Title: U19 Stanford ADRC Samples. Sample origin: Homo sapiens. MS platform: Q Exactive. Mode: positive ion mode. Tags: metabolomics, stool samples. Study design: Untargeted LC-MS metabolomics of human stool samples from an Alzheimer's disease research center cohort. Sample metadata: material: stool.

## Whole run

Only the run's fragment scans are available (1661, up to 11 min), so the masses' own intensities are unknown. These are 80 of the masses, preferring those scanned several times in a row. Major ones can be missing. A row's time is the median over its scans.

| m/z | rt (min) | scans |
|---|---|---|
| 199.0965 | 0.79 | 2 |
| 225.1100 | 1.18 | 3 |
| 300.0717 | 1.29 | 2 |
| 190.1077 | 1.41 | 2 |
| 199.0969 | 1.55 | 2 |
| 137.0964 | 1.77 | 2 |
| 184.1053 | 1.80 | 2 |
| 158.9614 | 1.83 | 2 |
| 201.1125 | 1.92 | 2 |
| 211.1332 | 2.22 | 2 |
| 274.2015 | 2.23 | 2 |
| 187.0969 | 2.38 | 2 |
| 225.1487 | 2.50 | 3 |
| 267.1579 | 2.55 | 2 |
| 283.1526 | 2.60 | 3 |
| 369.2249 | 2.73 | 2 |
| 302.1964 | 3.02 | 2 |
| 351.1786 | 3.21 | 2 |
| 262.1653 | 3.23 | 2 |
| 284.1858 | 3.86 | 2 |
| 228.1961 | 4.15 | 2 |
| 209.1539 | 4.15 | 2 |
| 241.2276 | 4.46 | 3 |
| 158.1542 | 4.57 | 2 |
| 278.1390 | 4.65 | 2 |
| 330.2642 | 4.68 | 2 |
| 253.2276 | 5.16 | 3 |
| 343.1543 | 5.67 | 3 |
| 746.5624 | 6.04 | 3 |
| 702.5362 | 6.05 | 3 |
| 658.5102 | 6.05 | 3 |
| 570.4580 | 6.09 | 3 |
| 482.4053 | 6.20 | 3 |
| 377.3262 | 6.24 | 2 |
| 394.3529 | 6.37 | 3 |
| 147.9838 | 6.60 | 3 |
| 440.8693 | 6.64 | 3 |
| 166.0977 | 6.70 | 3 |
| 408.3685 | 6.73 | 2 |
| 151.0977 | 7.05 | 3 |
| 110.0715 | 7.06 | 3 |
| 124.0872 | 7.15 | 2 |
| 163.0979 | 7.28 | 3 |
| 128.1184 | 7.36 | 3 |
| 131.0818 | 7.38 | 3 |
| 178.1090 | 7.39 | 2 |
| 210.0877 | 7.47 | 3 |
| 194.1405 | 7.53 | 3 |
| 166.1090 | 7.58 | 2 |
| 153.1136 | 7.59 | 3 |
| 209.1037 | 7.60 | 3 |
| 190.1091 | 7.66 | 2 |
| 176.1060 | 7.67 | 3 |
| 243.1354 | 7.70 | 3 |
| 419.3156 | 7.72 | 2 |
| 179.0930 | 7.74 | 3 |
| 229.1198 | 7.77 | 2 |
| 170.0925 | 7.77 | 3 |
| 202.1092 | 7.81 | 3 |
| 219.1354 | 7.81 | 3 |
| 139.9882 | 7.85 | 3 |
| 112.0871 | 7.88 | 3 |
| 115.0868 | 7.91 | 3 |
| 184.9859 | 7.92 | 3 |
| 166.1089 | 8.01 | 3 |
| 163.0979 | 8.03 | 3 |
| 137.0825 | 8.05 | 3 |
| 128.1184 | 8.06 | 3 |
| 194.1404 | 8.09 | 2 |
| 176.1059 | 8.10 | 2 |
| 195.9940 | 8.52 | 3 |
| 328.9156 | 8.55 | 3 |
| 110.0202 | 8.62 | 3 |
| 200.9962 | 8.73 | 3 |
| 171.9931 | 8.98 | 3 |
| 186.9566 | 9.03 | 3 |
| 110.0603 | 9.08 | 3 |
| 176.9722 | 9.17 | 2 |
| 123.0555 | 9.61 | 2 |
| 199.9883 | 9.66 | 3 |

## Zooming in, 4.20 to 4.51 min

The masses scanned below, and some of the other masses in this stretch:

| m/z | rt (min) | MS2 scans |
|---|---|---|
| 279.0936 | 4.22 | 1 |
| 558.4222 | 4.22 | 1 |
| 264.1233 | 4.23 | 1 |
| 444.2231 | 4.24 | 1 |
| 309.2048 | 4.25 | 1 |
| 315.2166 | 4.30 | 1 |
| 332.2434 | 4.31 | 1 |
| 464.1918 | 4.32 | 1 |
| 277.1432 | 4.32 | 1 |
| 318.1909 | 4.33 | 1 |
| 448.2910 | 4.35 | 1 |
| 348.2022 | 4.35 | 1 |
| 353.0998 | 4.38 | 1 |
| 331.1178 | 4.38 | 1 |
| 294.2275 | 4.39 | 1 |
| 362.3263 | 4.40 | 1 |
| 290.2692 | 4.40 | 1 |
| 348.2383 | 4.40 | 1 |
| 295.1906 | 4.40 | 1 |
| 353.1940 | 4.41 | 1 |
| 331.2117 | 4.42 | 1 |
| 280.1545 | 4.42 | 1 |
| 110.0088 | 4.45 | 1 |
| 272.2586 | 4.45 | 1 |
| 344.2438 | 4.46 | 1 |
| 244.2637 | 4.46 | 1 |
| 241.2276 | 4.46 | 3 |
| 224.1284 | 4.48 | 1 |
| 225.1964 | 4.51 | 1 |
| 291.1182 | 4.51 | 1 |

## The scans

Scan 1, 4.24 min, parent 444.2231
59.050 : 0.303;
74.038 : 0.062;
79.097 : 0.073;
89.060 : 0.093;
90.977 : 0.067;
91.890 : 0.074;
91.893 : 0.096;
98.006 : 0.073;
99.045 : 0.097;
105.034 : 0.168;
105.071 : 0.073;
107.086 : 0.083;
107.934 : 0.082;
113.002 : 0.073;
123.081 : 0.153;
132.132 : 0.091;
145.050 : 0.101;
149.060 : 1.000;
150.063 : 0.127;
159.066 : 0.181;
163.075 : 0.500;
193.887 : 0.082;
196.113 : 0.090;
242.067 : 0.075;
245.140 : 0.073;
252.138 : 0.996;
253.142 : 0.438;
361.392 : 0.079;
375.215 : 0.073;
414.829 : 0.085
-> C21H34NO9+; most likely C21H30O9 as [M+NH4]+. No structure assigned. A better scan would help confirm this. Estimated probability 0.74.
Peak formulas, by exact mass: m/z 59.050 C3H7O+; m/z 89.060 C4H9O2+; m/z 99.045 C5H7O2+; m/z 105.034 C7H5O+; m/z 105.071 C8H9+; m/z 107.086 C8H11+; m/z 123.081 C8H11O+; m/z 145.050 C6H9O4+; m/z 149.060 C9H9O2+; m/z 159.066 C7H11O4+; m/z 163.075 C10H11O2+; m/z 196.113 C14H14N+; m/z 242.067 C10H12NO6+; m/z 245.140 C12H21O5+

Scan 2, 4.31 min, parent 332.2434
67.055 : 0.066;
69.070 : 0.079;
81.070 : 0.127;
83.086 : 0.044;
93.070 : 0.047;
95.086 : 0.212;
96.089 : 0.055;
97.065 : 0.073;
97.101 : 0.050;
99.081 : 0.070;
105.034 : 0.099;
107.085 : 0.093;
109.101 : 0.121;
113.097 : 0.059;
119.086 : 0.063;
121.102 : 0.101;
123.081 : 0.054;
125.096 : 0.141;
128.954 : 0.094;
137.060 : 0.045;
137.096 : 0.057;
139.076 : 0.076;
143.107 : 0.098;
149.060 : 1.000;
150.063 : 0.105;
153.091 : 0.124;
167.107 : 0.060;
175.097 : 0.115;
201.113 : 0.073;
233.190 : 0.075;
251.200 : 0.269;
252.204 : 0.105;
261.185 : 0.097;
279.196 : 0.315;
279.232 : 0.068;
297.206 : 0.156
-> Tentatively 5-oxoheptadecanedioic acid, O=C(O)CCCCCCCCCCCC(=O)CCCC(=O)O or a related isomer (C17H30O5, [M+NH4]+). Estimated probability 0.51. Likely class: Fatty Acyls.
Peak formulas, by exact mass: m/z 67.055 C5H7+; m/z 69.070 C5H9+; m/z 81.070 C6H9+; m/z 83.086 C6H11+; m/z 93.070 C7H9+; m/z 95.086 C7H11+; m/z 97.065 C6H9O+; m/z 97.101 C7H13+; m/z 99.081 C6H11O+; m/z 105.034 C7H5O+; m/z 107.085 C8H11+; m/z 109.101 C8H13+; m/z 113.097 C7H13O+; m/z 119.086 C9H11+; m/z 121.102 C9H13+; m/z 123.081 C8H11O+; m/z 125.096 C8H13O+; m/z 137.060 C8H9O2+; m/z 137.096 C9H13O+; m/z 139.076 C8H11O2+; m/z 143.107 C8H15O2+; m/z 149.060 C9H9O2+; m/z 153.091 C9H13O2+; m/z 167.107 C10H15O2+; m/z 175.097 C8H15O4+; m/z 201.113 C10H17O4+; m/z 233.190 C16H25O+; m/z 251.200 C16H27O2+; m/z 261.185 C17H25O2+; m/z 279.196 C17H27O3+; m/z 297.206 C17H29O4+

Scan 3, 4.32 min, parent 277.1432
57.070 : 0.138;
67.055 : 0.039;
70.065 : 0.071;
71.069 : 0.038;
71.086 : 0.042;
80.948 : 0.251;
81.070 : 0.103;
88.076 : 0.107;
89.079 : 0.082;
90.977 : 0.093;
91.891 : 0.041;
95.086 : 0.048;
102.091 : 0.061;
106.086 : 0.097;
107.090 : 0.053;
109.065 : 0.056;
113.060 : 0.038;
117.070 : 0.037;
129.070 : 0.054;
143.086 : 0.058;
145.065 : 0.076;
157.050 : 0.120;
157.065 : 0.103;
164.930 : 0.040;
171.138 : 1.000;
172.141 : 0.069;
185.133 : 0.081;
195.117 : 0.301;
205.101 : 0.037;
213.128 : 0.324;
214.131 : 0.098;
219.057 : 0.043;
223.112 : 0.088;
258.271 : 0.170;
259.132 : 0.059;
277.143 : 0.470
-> Composition C16H21O4+; not identified further.

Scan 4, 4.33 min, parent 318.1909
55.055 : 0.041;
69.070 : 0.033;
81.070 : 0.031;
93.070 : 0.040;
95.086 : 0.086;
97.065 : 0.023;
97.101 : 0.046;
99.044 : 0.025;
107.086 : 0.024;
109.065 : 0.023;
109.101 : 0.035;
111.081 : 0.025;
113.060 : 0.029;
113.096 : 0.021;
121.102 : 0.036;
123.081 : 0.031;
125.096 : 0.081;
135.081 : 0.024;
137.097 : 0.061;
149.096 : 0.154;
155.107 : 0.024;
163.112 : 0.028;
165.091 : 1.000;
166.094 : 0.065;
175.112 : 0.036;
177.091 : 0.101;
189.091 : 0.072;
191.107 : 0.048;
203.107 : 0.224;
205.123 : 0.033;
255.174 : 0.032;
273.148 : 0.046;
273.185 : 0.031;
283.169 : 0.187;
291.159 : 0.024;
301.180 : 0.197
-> Fragments with one fitting formula: 149.096 C10H13O+, 137.097 C9H13O+, 125.096 C8H13O+, 95.086 C7H11+. Tentative formulas, best first: C15H28NO6+, score 0.21. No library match.

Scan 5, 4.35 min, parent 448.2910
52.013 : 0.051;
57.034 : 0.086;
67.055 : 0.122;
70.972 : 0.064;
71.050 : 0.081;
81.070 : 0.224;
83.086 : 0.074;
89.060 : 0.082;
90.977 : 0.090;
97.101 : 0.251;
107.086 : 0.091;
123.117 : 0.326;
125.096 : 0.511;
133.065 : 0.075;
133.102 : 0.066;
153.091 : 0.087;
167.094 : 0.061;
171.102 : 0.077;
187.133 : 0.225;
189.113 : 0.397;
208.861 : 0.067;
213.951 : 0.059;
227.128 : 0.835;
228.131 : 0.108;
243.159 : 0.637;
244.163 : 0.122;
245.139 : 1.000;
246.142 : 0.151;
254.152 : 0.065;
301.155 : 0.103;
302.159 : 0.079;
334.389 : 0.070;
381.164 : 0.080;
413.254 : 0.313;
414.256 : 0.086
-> Best ion formula, uncertain: C22H42NO8+.
Peak formulas, by exact mass: m/z 57.034 C3H5O+; m/z 67.055 C5H7+; m/z 71.050 C4H7O+; m/z 81.070 C6H9+; m/z 83.086 C6H11+; m/z 89.060 C4H9O2+; m/z 97.101 C7H13+; m/z 107.086 C8H11+; m/z 123.117 C9H15+; m/z 125.096 C8H13O+; m/z 133.065 C9H9O+; m/z 133.102 C10H13+; m/z 153.091 C9H13O2+; m/z 171.102 C9H15O3+; m/z 187.133 C10H19O3+; m/z 189.113 C9H17O4+; m/z 227.128 C12H19O4+; m/z 243.159 C13H23O4+; m/z 245.139 C12H21O5+; m/z 302.159 C14H24NO6+; m/z 413.254 C22H37O7+

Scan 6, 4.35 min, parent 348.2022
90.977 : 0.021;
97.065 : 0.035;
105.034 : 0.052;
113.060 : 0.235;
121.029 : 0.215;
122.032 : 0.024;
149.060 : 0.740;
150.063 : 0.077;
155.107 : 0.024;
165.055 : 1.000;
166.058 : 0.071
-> Best ion formula, uncertain: C16H30NO7+. Estimated probability 0.50.
Peak formulas, by exact mass: m/z 105.034 C7H5O+; m/z 113.060 C6H9O2+; m/z 121.029 C7H5O2+; m/z 149.060 C9H9O2+; m/z 165.055 C9H9O3+
Ranked candidates for C16H26O7 [M+NH4]+: Tetraethylene glycol dimethacrylate, C=C(C)C(=O)OCCOCCOCCOCCOC(=O)C(=C)C: 0.43; other: 0.57

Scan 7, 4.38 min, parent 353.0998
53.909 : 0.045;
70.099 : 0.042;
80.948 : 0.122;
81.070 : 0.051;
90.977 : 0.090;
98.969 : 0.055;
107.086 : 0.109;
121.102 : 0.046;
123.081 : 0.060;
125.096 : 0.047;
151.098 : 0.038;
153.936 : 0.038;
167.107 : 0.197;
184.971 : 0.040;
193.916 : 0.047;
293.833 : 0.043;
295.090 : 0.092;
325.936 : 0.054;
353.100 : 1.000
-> Best ion formula, uncertain: C18H18NaO6+.

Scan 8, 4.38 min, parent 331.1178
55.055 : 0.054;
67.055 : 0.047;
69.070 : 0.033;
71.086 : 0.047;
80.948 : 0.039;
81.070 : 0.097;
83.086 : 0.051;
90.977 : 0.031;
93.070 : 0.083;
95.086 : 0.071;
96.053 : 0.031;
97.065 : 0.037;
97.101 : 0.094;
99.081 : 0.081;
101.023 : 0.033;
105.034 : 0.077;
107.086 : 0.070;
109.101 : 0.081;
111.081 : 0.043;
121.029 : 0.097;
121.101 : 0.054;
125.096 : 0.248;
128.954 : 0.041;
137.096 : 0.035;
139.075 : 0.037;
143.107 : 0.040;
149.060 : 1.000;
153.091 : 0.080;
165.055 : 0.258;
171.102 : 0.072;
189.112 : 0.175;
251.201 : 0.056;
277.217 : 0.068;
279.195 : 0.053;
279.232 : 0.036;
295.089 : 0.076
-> C18H19O6+; most likely C18H18O6 as [M+H]+. No structure assigned. Estimated probability 0.80.
Peak formulas, by exact mass: m/z 55.055 C4H7+; m/z 67.055 C5H7+; m/z 71.086 C5H11+; m/z 81.070 C6H9+; m/z 83.086 C6H11+; m/z 93.070 C7H9+; m/z 95.086 C7H11+; m/z 97.101 C7H13+; m/z 99.081 C6H11O+; m/z 105.034 C7H5O+; m/z 107.086 C8H11+; m/z 109.101 C8H13+; m/z 111.081 C7H11O+; m/z 121.029 C7H5O2+; m/z 121.101 C9H13+; m/z 125.096 C8H13O+; m/z 149.060 C9H9O2+; m/z 153.091 C9H13O2+; m/z 165.055 C9H9O3+

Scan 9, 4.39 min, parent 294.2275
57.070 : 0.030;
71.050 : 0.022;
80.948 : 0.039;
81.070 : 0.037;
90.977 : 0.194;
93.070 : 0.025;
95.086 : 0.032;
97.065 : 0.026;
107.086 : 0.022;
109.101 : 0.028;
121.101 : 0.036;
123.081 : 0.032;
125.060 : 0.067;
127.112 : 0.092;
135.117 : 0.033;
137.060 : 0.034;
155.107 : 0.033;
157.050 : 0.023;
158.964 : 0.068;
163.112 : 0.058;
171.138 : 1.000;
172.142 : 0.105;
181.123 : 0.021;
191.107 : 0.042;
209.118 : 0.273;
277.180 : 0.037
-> Composition C14H32NO5+; not identified further. Some main peaks are unassigned, so the spectrum may be mixed.

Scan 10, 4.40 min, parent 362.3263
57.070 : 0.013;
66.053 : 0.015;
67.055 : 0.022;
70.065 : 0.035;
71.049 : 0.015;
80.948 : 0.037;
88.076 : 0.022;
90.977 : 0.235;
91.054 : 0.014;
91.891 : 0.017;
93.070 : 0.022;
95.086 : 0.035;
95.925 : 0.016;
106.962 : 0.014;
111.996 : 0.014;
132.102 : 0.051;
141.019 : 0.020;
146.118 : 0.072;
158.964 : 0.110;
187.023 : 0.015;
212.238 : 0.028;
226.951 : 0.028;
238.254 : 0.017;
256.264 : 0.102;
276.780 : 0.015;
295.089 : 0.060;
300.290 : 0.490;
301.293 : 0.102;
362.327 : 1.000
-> Tentatively CCCCCCCCCCCCN(CCOCCO)CCOCCO or a related isomer (C20H43NO4, [M+H]+). Estimated probability 0.52.
Peak formulas, by exact mass: m/z 67.055 C5H7+; m/z 70.065 C4H8N+; m/z 88.076 C4H10NO+; m/z 93.070 C7H9+; m/z 95.086 C7H11+; m/z 132.102 C6H14NO2+; m/z 146.118 C7H16NO2+; m/z 212.238 C14H30N+; m/z 256.264 C16H34NO+; m/z 300.290 C18H38NO2+; m/z 362.327 C20H44NO4+ (precursor)

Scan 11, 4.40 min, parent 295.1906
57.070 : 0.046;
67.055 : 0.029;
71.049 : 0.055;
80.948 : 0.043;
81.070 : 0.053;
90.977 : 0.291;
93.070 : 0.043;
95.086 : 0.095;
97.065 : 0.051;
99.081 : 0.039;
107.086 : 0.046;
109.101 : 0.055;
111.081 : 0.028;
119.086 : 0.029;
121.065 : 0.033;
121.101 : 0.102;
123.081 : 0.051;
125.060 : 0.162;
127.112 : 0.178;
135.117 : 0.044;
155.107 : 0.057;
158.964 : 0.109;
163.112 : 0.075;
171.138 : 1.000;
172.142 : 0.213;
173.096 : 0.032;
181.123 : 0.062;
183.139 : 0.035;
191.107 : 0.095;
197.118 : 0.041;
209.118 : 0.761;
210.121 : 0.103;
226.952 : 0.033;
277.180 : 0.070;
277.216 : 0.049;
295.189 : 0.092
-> C17H27O4+; most likely C17H26O4 as [M+H]+. No structure assigned. Estimated probability 0.79.
Peak formulas, by exact mass: m/z 57.070 C4H9+; m/z 71.049 C4H7O+; m/z 81.070 C6H9+; m/z 93.070 C7H9+; m/z 95.086 C7H11+; m/z 97.065 C6H9O+; m/z 107.086 C8H11+; m/z 109.101 C8H13+; m/z 121.101 C9H13+; m/z 123.081 C8H11O+; m/z 125.060 C7H9O2+; m/z 127.112 C8H15O+; m/z 135.117 C10H15+; m/z 155.107 C9H15O2+; m/z 163.112 C11H15O+; m/z 171.138 C10H19O2+; m/z 181.123 C11H17O2+; m/z 191.107 C12H15O2+; m/z 197.118 C11H17O3+; m/z 209.118 C12H17O3+; m/z 277.180 C17H25O3+; m/z 295.189 C17H27O4+ (precursor)

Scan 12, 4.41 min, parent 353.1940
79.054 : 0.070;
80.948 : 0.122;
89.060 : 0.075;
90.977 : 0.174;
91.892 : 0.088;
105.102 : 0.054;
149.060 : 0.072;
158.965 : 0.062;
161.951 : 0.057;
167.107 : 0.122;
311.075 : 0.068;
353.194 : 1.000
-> Best ion formula, uncertain: C17H30NaO6+. This ion alone may not settle the call.

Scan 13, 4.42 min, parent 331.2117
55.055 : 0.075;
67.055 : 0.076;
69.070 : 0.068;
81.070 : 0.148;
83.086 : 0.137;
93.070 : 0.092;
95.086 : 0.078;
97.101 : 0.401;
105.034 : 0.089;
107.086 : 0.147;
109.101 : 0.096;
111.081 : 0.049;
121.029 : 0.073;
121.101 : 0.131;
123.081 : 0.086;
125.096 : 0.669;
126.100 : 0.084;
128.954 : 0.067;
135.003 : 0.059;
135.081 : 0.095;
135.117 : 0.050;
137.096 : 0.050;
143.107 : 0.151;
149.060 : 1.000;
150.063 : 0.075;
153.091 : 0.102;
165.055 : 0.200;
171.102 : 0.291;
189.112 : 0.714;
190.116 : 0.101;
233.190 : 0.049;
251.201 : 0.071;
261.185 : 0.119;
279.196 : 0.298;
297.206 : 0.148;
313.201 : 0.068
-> C17H31O6+; most likely C17H30O6 as [M+H]+. No structure assigned. Estimated probability 0.73.
Peak formulas, by exact mass: m/z 55.055 C4H7+; m/z 67.055 C5H7+; m/z 69.070 C5H9+; m/z 81.070 C6H9+; m/z 83.086 C6H11+; m/z 93.070 C7H9+; m/z 95.086 C7H11+; m/z 97.101 C7H13+; m/z 105.034 C7H5O+; m/z 107.086 C8H11+; m/z 109.101 C8H13+; m/z 111.081 C7H11O+; m/z 121.029 C7H5O2+; m/z 121.101 C9H13+; m/z 123.081 C8H11O+; m/z 125.096 C8H13O+; m/z 135.081 C9H11O+; m/z 135.117 C10H15+; m/z 137.096 C9H13O+; m/z 143.107 C8H15O2+; m/z 149.060 C9H9O2+; m/z 153.091 C9H13O2+; m/z 165.055 C9H9O3+; m/z 171.102 C9H15O3+; m/z 189.112 C9H17O4+; m/z 233.190 C16H25O+; m/z 251.201 C16H27O2+; m/z 313.201 C17H29O5+

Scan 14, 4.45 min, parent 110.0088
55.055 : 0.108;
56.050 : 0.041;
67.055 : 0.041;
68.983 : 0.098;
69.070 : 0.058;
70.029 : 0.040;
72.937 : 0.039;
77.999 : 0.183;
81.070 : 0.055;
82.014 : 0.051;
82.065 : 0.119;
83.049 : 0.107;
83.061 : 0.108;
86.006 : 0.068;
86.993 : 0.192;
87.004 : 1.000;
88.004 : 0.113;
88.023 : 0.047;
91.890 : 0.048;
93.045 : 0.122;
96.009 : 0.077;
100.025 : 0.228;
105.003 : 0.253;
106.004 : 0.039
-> Probably not a sample metabolite as such: magnesium adduct ion, MgC3H4NO2+. Estimated probability 0.79.

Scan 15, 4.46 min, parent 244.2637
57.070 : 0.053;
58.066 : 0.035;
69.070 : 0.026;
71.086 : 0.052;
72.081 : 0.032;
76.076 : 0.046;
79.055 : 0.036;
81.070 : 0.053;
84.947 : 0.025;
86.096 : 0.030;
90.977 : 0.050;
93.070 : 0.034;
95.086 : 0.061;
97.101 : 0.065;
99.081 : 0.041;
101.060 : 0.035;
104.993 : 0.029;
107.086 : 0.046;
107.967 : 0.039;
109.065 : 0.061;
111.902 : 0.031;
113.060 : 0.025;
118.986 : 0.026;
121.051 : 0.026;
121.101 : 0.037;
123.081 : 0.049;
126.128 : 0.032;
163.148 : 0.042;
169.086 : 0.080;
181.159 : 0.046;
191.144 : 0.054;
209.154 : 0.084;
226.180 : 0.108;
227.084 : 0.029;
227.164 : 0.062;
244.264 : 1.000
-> Best ion formula, uncertain: C15H34NO+.

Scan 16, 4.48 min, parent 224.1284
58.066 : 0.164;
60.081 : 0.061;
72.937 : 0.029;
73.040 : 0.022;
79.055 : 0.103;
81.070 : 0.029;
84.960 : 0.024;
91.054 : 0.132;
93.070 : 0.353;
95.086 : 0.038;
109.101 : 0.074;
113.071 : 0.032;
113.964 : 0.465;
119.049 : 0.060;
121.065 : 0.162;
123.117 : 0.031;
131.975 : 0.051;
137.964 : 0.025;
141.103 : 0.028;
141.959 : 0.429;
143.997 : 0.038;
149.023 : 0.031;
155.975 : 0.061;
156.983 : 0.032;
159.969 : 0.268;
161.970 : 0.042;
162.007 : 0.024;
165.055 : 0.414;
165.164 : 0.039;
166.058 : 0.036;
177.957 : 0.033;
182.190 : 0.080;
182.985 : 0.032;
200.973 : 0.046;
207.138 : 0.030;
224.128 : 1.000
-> Composition C12H18NO3+; not identified further. Estimated probability 1.00.
Peak formulas, by exact mass: m/z 58.066 C3H8N+; m/z 60.081 C3H10N+; m/z 79.055 C6H7+; m/z 81.070 C6H9+; m/z 91.054 C7H7+; m/z 93.070 C7H9+; m/z 95.086 C7H11+; m/z 109.101 C8H13+; m/z 119.049 C8H7O+; m/z 121.065 C8H9O+; m/z 123.117 C9H15+; m/z 165.055 C9H9O3+; m/z 224.128 C12H18NO3+ (precursor)

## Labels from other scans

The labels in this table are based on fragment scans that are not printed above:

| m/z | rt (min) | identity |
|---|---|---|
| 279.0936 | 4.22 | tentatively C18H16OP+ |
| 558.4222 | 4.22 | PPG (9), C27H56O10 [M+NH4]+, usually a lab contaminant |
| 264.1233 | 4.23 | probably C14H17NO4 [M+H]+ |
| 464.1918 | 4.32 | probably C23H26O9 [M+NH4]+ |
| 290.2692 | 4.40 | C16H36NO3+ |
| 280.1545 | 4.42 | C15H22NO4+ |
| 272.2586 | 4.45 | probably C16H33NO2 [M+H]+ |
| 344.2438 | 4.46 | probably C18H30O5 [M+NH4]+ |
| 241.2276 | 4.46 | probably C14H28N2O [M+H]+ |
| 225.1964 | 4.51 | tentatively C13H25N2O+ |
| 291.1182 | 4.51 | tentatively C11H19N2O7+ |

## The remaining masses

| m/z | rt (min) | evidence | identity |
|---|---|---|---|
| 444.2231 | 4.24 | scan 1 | probably C21H30O9 [M+NH4]+ |
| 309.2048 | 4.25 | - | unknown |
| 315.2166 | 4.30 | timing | probably [M+H]+ of the molecule that gives 332.2434 (tentatively 5-oxoheptadecanedioic acid or an isomer) |
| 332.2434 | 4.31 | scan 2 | tentatively 5-oxoheptadecanedioic acid or an isomer, C17H30O5 [M+NH4]+ |
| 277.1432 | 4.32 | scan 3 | probably C16H21O4+ |
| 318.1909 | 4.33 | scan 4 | unknown |
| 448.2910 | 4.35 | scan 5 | tentatively C22H42NO8+ |
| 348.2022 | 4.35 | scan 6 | tentatively C16H30NO7+ |
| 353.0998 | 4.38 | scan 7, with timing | probably [M+Na]+ of the molecule that gives 331.1178 (C18H18O6) |
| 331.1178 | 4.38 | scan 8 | probably C18H18O6 [M+H]+ |
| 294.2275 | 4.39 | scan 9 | probably C14H32NO5+ (the spectrum may be mixed) |
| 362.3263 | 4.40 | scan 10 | tentatively CCCCCCCCCCCCN(CCOCCO)CCOCCO or an isomer, C20H43NO4 [M+H]+, usually a lab contaminant |
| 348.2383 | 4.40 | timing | probably [M+NH4]+ of the molecule that gives 331.2117 (C17H30O6) |
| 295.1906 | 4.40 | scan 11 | probably C17H26O4 [M+H]+ |
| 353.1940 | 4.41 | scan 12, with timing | probably [M+Na]+ of the molecule that gives 331.2117 (C17H30O6) |
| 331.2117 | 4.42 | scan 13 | probably C17H30O6 [M+H]+ |
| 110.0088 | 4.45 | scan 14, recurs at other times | probably a magnesium adduct ion (perhaps background, or a peak's tail) |
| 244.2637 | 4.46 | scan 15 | tentatively C15H34NO+ |
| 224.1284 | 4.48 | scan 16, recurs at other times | C12H18NO3+ (perhaps background, or a peak's tail) |

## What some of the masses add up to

- At 4.31 min, 2 masses probably come from one molecule, tentatively 5-oxoheptadecanedioic acid or an isomer (C17H30O5): 332.2434 [M+NH4]+ and 315.2166 [M+H]+.
- At 4.38 min, 2 masses probably come from one molecule, C18H18O6: 331.1178 [M+H]+ and 353.0998 [M+Na]+.
- At 4.42 min, 3 masses probably come from one molecule, C17H30O6: 331.2117 [M+H]+, 353.1940 [M+Na]+ and 348.2383 [M+NH4]+.